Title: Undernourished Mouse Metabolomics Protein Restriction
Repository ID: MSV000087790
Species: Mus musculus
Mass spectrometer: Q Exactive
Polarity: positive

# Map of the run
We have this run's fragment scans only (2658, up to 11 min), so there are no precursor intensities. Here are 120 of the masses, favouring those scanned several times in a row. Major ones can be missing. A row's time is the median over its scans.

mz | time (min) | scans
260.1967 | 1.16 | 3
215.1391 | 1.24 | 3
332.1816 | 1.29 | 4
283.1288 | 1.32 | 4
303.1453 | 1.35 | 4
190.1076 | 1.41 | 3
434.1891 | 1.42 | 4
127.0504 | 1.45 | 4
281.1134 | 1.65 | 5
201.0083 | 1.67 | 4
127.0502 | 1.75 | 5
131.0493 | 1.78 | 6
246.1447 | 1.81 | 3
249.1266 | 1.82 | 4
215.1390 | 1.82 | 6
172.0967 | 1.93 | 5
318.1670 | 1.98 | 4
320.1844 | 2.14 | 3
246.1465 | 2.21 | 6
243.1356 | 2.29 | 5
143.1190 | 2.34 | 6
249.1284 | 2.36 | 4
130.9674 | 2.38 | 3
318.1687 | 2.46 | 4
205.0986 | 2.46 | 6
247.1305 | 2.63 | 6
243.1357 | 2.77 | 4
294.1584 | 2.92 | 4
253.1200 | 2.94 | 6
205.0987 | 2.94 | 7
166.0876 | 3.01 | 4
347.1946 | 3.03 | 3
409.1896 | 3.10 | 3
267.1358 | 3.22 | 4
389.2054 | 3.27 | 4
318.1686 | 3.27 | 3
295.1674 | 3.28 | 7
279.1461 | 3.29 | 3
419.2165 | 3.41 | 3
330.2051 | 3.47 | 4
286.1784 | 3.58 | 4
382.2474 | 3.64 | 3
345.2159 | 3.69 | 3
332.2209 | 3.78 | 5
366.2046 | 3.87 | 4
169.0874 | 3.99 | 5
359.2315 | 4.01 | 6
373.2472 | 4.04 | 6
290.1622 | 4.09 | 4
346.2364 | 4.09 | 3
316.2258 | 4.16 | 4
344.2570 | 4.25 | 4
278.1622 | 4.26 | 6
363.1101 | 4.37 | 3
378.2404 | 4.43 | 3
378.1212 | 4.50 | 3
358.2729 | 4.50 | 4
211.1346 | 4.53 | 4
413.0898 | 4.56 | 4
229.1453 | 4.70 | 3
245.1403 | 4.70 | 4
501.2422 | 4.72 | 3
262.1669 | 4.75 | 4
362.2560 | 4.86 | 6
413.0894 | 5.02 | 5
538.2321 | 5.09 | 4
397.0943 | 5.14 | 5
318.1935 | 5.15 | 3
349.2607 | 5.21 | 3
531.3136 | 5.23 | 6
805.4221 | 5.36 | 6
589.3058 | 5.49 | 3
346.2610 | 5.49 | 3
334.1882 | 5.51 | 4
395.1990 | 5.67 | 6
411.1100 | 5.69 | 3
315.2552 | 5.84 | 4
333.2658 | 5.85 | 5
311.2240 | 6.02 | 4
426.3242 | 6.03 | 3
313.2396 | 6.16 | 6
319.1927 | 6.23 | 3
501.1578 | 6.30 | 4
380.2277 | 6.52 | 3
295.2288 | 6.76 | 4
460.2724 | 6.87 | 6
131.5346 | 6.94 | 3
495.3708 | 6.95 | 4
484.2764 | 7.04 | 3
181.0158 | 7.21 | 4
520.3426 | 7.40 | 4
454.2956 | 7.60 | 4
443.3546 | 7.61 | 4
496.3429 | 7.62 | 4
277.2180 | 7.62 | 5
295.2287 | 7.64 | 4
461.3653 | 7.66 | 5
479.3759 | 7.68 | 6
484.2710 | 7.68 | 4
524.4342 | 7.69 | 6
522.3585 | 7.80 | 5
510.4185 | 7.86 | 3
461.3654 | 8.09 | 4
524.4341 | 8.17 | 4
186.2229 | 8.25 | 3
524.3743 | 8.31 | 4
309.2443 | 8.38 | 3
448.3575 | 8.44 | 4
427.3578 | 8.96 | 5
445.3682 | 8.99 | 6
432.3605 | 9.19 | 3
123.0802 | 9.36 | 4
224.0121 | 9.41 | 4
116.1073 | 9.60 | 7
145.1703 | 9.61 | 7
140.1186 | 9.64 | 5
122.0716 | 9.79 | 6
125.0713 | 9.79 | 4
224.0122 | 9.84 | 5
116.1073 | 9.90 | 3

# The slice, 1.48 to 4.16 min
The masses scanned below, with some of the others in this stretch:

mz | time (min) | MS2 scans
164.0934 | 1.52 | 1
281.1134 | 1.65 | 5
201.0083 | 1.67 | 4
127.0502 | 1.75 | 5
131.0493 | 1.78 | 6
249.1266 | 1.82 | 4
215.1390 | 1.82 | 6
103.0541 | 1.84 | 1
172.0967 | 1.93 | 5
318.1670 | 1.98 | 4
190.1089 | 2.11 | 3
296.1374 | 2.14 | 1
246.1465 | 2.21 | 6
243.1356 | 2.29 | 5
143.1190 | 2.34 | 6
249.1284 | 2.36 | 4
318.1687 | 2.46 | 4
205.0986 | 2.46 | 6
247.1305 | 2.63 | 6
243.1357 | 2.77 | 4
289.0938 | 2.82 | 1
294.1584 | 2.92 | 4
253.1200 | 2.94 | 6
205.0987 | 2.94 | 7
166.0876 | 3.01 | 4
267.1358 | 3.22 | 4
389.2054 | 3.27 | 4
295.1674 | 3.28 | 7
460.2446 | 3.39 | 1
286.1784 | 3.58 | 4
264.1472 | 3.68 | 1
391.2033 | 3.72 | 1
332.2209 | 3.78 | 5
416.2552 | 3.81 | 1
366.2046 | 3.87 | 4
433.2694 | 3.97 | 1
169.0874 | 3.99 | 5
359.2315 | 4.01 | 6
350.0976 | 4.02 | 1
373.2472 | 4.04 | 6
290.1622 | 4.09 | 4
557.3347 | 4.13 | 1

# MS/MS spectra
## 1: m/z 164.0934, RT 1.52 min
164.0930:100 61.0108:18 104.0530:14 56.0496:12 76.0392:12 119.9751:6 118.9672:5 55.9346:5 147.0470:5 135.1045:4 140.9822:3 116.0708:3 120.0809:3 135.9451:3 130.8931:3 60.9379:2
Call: Tentative composition C7H10N5+. A better scan would help confirm this.

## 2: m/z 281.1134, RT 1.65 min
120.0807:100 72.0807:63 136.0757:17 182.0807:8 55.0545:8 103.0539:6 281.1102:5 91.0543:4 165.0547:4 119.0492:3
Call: Likely Asp-Phe, NC(CC(=O)O)C(=O)NC(Cc1ccccc1)C(=O)O or a close isomer (C13H16N2O5, [M+H]+). Estimated probability 0.82. Likely class: Carboxylic acids and derivatives.
Peak formulas, by exact mass:
  136.0757: C8H10NO+ (C5H7NO4 lost)
  120.0807: C8H10N+ (C5H7NO5 lost)
  103.0539: C8H7+ (C5H10N2O5 lost)
  72.0807: C4H10N+
  55.0545: C4H7+

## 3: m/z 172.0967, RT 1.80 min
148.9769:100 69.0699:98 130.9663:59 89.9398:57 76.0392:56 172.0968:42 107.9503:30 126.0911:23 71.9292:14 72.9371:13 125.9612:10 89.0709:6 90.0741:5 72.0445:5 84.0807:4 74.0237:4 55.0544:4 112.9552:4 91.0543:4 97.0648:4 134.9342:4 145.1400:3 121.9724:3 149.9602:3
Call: Tentative composition C8H14NO3+. Some main peaks are unassigned, so the spectrum may be mixed.

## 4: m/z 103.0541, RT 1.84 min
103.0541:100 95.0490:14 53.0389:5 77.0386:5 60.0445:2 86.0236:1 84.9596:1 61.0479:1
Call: Ion formula C8H7+; adduct and structure open.

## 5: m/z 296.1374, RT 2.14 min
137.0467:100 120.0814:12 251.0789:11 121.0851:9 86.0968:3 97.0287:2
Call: C12H18N5O4+; most likely C12H17N5O4 as [M+H]+. No structure assigned. Estimated probability 0.87.
Peak formulas, by exact mass:
  251.0789: C10H11N4O4+ (C2H7N lost)
  137.0467: C5H5N4O+ (C7H13NO3 lost)
  120.0814: C8H10N+ (C4H8N4O4 lost)

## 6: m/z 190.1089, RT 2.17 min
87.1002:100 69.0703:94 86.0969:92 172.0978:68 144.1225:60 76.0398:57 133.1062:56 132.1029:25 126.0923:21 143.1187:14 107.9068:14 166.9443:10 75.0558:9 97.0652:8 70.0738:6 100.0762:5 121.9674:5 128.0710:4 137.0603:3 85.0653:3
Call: Ion formula C8H16NO4+; adduct and structure open. Estimated probability 1.00. Likely class: Carboxylic acids and derivatives.
Peak formulas, by exact mass:
  172.0978: C8H14NO3+ (H2O lost)
  132.1029: C6H14NO2+ (C2H2O2 lost)
  126.0923: C7H12NO+ (CH2O2 + H2O lost)
  100.0762: C5H10NO+ (C3H6O3 lost)
  97.0652: C6H9O+ (C2H7NO3 lost)
  86.0969: C5H12N+ (C3H4O4 lost)
  76.0398: C2H6NO2+ (C6H10O2 lost)
  69.0703: C5H9+ (C3H7NO4 lost)

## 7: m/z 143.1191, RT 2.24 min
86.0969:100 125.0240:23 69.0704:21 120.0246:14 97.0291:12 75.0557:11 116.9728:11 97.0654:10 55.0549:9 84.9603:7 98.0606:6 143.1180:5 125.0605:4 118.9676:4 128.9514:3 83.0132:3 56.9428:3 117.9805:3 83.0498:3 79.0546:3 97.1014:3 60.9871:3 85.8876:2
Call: C7H15N2O+; most likely C7H14N2O as [M+H]+. No structure assigned. Estimated probability 0.75.
Peak formulas, by exact mass:
  143.1180: precursor
  98.0606: C5H8NO+ (C2H7N lost)
  97.0654: C6H9O+ (CH6N2 lost)
  86.0969: C5H12N+ (C2H3NO lost)
  75.0557: C2H7N2O+ (C5H8 lost)
  69.0704: C5H9+ (C2H6N2O lost)
  55.0549: C4H7+ (C3H8N2O lost)

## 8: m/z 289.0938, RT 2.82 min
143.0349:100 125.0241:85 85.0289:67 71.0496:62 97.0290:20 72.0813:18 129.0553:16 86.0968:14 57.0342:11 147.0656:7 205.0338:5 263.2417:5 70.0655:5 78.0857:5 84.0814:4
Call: Precursor loses C6H10O4 to 143.0349. Fragments with one fitting formula: 86.0968 C5H12N+, 85.0289 C4H5O2+, 72.0813 C4H10N+, 70.0655 C4H8N+, 57.0342 C3H5O+. No confident formula. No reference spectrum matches.

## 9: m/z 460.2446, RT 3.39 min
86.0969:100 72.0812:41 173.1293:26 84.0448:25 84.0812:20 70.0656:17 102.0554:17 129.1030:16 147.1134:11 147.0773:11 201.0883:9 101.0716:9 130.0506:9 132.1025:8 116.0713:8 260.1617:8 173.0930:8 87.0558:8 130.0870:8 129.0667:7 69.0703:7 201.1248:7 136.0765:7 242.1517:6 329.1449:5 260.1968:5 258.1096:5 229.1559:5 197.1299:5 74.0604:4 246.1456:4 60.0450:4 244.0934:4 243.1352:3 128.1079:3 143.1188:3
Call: C19H34N5O8+; most likely C19H33N5O8 as [M+H]+. No structure assigned. Estimated probability 0.80.
Peak formulas, by exact mass:
  260.1968: C12H26N3O3+
  260.1617: C11H22N3O4+
  258.1096: C10H16N3O5+
  246.1456: C10H20N3O4+
  242.1517: C11H20N3O3+
  229.1559: C11H21N2O3+
  201.1248: C9H17N2O3+
  201.0883: C8H13N2O4+
  197.1299: C10H17N2O2+
  173.1293: C8H17N2O2+
  173.0930: C7H13N2O3+
  147.1134: C6H15N2O2+
  147.0773: C5H11N2O3+
  136.0765: C8H10NO+
  132.1025: C6H14NO2+
  130.0870: C6H12NO2+
  130.0506: C5H8NO3+
  129.1030: C6H13N2O+
  129.0667: C5H9N2O2+
  116.0713: C5H10NO2+
  102.0554: C4H8NO2+
  101.0716: C4H9N2O+
  87.0558: C3H7N2O+
  86.0969: C5H12N+
  84.0812: C5H10N+
  84.0448: C4H6NO+
  74.0604: C3H8NO+
  72.0812: C4H10N+
  70.0656: C4H8N+
  69.0703: C5H9+
  60.0450: C2H6NO+

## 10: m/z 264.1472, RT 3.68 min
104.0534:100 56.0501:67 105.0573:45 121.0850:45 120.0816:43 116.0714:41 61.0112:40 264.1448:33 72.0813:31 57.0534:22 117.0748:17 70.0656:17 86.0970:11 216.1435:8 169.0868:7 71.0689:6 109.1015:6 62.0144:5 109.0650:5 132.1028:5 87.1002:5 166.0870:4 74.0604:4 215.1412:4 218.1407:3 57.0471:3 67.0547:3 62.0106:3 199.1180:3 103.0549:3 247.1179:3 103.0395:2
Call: Likely Leu-met, CSCCC(NC(=O)C(N)CC(C)C)C(=O)O or a close isomer (C11H22N2O3S, [M+H]+). What was isolated is the M+1 isotope of that ion. Estimated probability 0.80.

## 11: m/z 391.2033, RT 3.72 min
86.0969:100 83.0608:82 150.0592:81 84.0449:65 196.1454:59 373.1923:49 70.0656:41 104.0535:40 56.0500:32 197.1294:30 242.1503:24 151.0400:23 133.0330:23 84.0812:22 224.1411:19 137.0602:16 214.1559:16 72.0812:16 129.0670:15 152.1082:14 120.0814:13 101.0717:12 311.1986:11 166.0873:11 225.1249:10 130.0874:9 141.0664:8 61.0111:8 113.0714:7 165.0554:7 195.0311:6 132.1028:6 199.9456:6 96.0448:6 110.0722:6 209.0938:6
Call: Tentatively Gln-Leu-Met, CSCCC(NC(=O)C(CC(C)C)NC(=O)C(N)CCC(N)=O)C(=O)O or a related isomer (C16H30N4O5S, [M+H]+). Estimated probability 0.52. Likely class: Polypeptides.
Peak formulas, by exact mass:
  373.1923: C16H29N4O4S+ (H2O lost)
  311.1986: C16H27N2O4+ (H4N2OS lost)
  242.1503: C11H20N3O3+ (C5H11NO2S lost)
  225.1249: C11H17N2O3+ (C5H14N2O2S lost)
  224.1411: C11H18N3O2+ (C5H13NO3S lost)
  214.1559: C10H20N3O2+ (C6H11NO3S lost)
  209.0938: C10H13N2O3+
  197.1294: C10H17N2O2+ (C6H14N2O3S lost)
  196.1454: C10H18N3O+ (C6H13NO4S lost)
  166.0873: C9H12NO2+
  165.0554: C9H9O3+
  152.1082: C9H14NO+
  151.0400: C8H7O3+
  150.0592: C5H12NO2S+
  141.0664: C6H9N2O2+
  137.0602: C8H9O2+
  133.0330: C5H9O2S+
  132.1028: C6H14NO2+
  130.0874: C6H12NO2+
  129.0670: C5H9N2O2+
  120.0814: C8H10N+
  113.0714: C5H9N2O+
  110.0722: C5H8N3+
  104.0535: C4H10NS+
  101.0717: C4H9N2O+
  96.0448: C5H6NO+
  86.0969: C5H12N+
  84.0812: C5H10N+
  84.0449: C4H6NO+
  83.0608: C4H7N2+
  72.0812: C4H10N+
  70.0656: C4H8N+
  61.0111: C2H5S+
  56.0500: C3H6N+
Candidates for C16H30N4O5S [M+H]+, with the chance of each:
  17% Gln-Leu-Met, CSCCC(NC(=O)C(CC(C)C)NC(=O)C(N)CCC(N)=O)C(=O)O
  14% Gln-Ile-Met, CCC(C)C(NC(=O)C(N)CCC(N)=O)C(=O)NC(CCSC)C(=O)O
  69% something else

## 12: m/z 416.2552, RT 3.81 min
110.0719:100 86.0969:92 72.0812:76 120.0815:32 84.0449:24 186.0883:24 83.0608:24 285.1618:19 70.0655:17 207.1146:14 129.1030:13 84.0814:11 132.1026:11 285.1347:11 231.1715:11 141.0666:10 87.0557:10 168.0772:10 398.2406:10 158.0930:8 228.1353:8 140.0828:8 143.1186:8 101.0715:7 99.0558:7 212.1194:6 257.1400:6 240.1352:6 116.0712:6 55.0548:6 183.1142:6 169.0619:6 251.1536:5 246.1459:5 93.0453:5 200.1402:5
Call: C18H34N5O6+; most likely C18H33N5O6 as [M+H]+. No structure assigned. Estimated probability 0.74.
Peak formulas, by exact mass:
  398.2406: C18H32N5O5+ (H2O lost)
  285.1618: C17H21N2O2+
  257.1400: C13H21O5+ (C5H13N5O lost)
  246.1459: C10H20N3O4+ (C8H14N2O2 lost)
  240.1352: C11H18N3O3+ (C7H16N2O3 lost)
  231.1715: C11H23N2O3+ (C7H11N3O3 lost)
  228.1353: C10H18N3O3+ (C8H16N2O3 lost)
  212.1194: C13H14N3+
  207.1146: C11H15N2O2+
  200.1402: C9H18N3O2+
  186.0883: C7H12N3O3+
  183.1142: C9H15N2O2+
  169.0619: C7H9N2O3+
  168.0772: C7H10N3O2+
  158.0930: C6H12N3O2+
  143.1186: C7H15N2O+
  141.0666: C6H9N2O2+
  140.0828: C6H10N3O+
  132.1026: C6H14NO2+
  129.1030: C6H13N2O+
  120.0815: C8H10N+
  116.0712: C5H10NO2+
  110.0719: C5H8N3+
  101.0715: C4H9N2O+
  99.0558: C4H7N2O+
  93.0453: C5H5N2+
  87.0557: C3H7N2O+
  86.0969: C5H12N+
  84.0814: C5H10N+
  84.0449: C4H6NO+
  83.0608: C4H7N2+
  72.0812: C4H10N+
  70.0655: C4H8N+
  55.0548: C4H7+

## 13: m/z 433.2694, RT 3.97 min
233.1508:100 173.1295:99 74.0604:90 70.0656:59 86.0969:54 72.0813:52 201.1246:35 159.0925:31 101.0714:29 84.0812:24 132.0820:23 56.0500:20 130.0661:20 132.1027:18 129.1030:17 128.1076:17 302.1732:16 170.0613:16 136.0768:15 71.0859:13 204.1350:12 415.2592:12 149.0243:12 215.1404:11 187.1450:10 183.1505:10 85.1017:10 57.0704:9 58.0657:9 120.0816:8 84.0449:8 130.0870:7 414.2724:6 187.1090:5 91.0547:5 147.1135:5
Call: C19H37N4O7+; most likely C19H36N4O7 as [M+H]+. No structure assigned. Estimated probability 0.80.
Peak formulas, by exact mass:
  415.2592: C19H35N4O6+ (H2O lost)
  302.1732: C13H24N3O5+ (C6H13NO2 lost)
  233.1508: C10H21N2O4+
  215.1404: C10H19N2O3+
  204.1350: C8H18N3O3+
  201.1246: C9H17N2O3+
  187.1450: C9H19N2O2+
  187.1090: C8H15N2O3+
  183.1505: C10H19N2O+
  173.1295: C8H17N2O2+
  170.0613: C11H8NO+
  159.0925: C10H11N2+
  149.0243: C8H5O3+
  147.1135: C6H15N2O2+
  136.0768: C8H10NO+
  132.1027: C6H14NO2+
  132.0820: C9H10N+
  130.0870: C6H12NO2+
  130.0661: C9H8N+
  129.1030: C6H13N2O+
  128.1076: C7H14NO+
  120.0816: C8H10N+
  101.0714: C4H9N2O+
  91.0547: C7H7+
  86.0969: C5H12N+
  85.1017: C6H13+
  84.0812: C5H10N+
  84.0449: C4H6NO+
  74.0604: C3H8NO+
  72.0813: C4H10N+
  71.0859: C5H11+
  70.0656: C4H8N+
  58.0657: C3H8N+
  57.0704: C4H9+
  56.0500: C3H6N+

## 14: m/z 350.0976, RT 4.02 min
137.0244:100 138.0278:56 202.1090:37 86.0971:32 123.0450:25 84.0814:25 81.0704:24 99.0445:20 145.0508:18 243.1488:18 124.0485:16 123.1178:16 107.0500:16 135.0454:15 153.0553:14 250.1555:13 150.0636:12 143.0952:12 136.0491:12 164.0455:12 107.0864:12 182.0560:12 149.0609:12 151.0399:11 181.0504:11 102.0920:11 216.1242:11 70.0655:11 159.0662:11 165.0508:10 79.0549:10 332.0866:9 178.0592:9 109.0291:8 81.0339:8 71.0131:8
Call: Fragments with one fitting formula: 123.1178 C9H15+, 123.0450 C7H7O2+, 107.0864 C8H11+, 107.0500 C7H7O+, 86.0971 C5H12N+, 84.0814 C5H10N+, 81.0704 C6H9+, 79.0549 C6H7+, 71.0131 C3H3O2+, 70.0655 C4H8N+. Possible markers: 86.0971 (leucine or isoleucine immonium), 84.0814 (lysine or pipecolate immonium). No confident formula. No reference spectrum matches.

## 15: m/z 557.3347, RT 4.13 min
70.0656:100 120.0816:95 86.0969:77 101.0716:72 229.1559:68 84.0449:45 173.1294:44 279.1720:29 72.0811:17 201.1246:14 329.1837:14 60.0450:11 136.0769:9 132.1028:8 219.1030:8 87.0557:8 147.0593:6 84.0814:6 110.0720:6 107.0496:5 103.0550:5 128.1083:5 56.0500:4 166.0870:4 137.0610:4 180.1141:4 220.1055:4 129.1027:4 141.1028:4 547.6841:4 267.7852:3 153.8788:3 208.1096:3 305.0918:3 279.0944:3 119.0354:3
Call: C25H45N6O8+; most likely C25H44N6O8 as [M+H]+. No structure assigned. Estimated probability 0.89.
Peak formulas, by exact mass:
  329.1837: C14H25N4O5+
  279.1720: C15H23N2O3+
  229.1559: C11H21N2O3+
  219.1030: C13H15O3+
  201.1246: C9H17N2O3+
  173.1294: C8H17N2O2+
  166.0870: C9H12NO2+
  136.0769: C8H10NO+
  132.1028: C6H14NO2+
  128.1083: C7H14NO+
  120.0816: C8H10N+
  110.0720: C5H8N3+
  107.0496: C7H7O+
  103.0550: C8H7+
  101.0716: C4H9N2O+
  87.0557: C3H7N2O+
  86.0969: C5H12N+
  84.0814: C5H10N+
  84.0449: C4H6NO+
  72.0811: C4H10N+
  70.0656: C4H8N+
  60.0450: C2H6NO+
  56.0500: C3H6N+

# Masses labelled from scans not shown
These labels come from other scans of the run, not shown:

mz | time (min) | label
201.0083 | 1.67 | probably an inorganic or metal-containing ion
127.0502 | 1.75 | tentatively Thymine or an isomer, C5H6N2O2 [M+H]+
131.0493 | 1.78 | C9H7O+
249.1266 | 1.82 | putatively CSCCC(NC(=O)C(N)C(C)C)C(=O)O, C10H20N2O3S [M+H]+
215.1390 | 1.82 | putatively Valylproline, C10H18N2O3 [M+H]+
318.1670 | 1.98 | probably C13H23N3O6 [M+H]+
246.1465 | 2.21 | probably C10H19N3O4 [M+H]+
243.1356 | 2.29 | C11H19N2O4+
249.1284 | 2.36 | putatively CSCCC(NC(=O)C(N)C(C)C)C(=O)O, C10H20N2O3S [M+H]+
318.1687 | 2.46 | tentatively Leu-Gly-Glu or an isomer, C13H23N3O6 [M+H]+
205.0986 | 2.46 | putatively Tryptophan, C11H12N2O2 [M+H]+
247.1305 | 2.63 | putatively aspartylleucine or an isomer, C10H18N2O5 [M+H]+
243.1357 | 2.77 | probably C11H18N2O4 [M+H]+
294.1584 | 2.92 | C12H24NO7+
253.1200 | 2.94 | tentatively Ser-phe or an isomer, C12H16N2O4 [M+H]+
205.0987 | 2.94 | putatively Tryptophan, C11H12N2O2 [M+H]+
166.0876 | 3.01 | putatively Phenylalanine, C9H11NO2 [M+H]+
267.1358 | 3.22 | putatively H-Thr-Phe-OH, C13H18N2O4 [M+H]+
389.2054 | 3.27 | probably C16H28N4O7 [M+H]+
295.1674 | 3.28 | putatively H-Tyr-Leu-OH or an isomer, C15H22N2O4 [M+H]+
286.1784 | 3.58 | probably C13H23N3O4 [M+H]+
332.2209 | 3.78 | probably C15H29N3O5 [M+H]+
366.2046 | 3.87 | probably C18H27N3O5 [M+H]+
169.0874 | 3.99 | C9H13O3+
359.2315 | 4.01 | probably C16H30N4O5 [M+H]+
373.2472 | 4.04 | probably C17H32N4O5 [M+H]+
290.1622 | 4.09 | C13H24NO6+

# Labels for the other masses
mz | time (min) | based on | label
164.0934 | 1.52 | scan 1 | tentatively C7H10N5+
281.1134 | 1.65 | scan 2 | likely Asp-Phe or an isomer, C13H16N2O5 [M+H]+
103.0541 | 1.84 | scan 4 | probably C8H7+
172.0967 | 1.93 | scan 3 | tentatively C8H14NO3+ (the spectrum may be mixed)
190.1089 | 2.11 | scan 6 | C8H16NO4+
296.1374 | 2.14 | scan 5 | probably C12H17N5O4 [M+H]+
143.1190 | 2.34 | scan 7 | probably C7H14N2O [M+H]+
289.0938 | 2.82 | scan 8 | unknown
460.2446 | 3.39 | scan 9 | probably C19H33N5O8 [M+H]+
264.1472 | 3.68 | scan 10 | perhaps an isotope peak of C11H23N2O3S+
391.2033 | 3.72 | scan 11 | tentatively Gln-Leu-Met or an isomer, C16H30N4O5S [M+H]+
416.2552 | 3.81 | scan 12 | probably C18H33N5O6 [M+H]+
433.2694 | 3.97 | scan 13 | probably C19H36N4O7 [M+H]+
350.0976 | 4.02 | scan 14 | unknown
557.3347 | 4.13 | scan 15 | probably C25H44N6O8 [M+H]+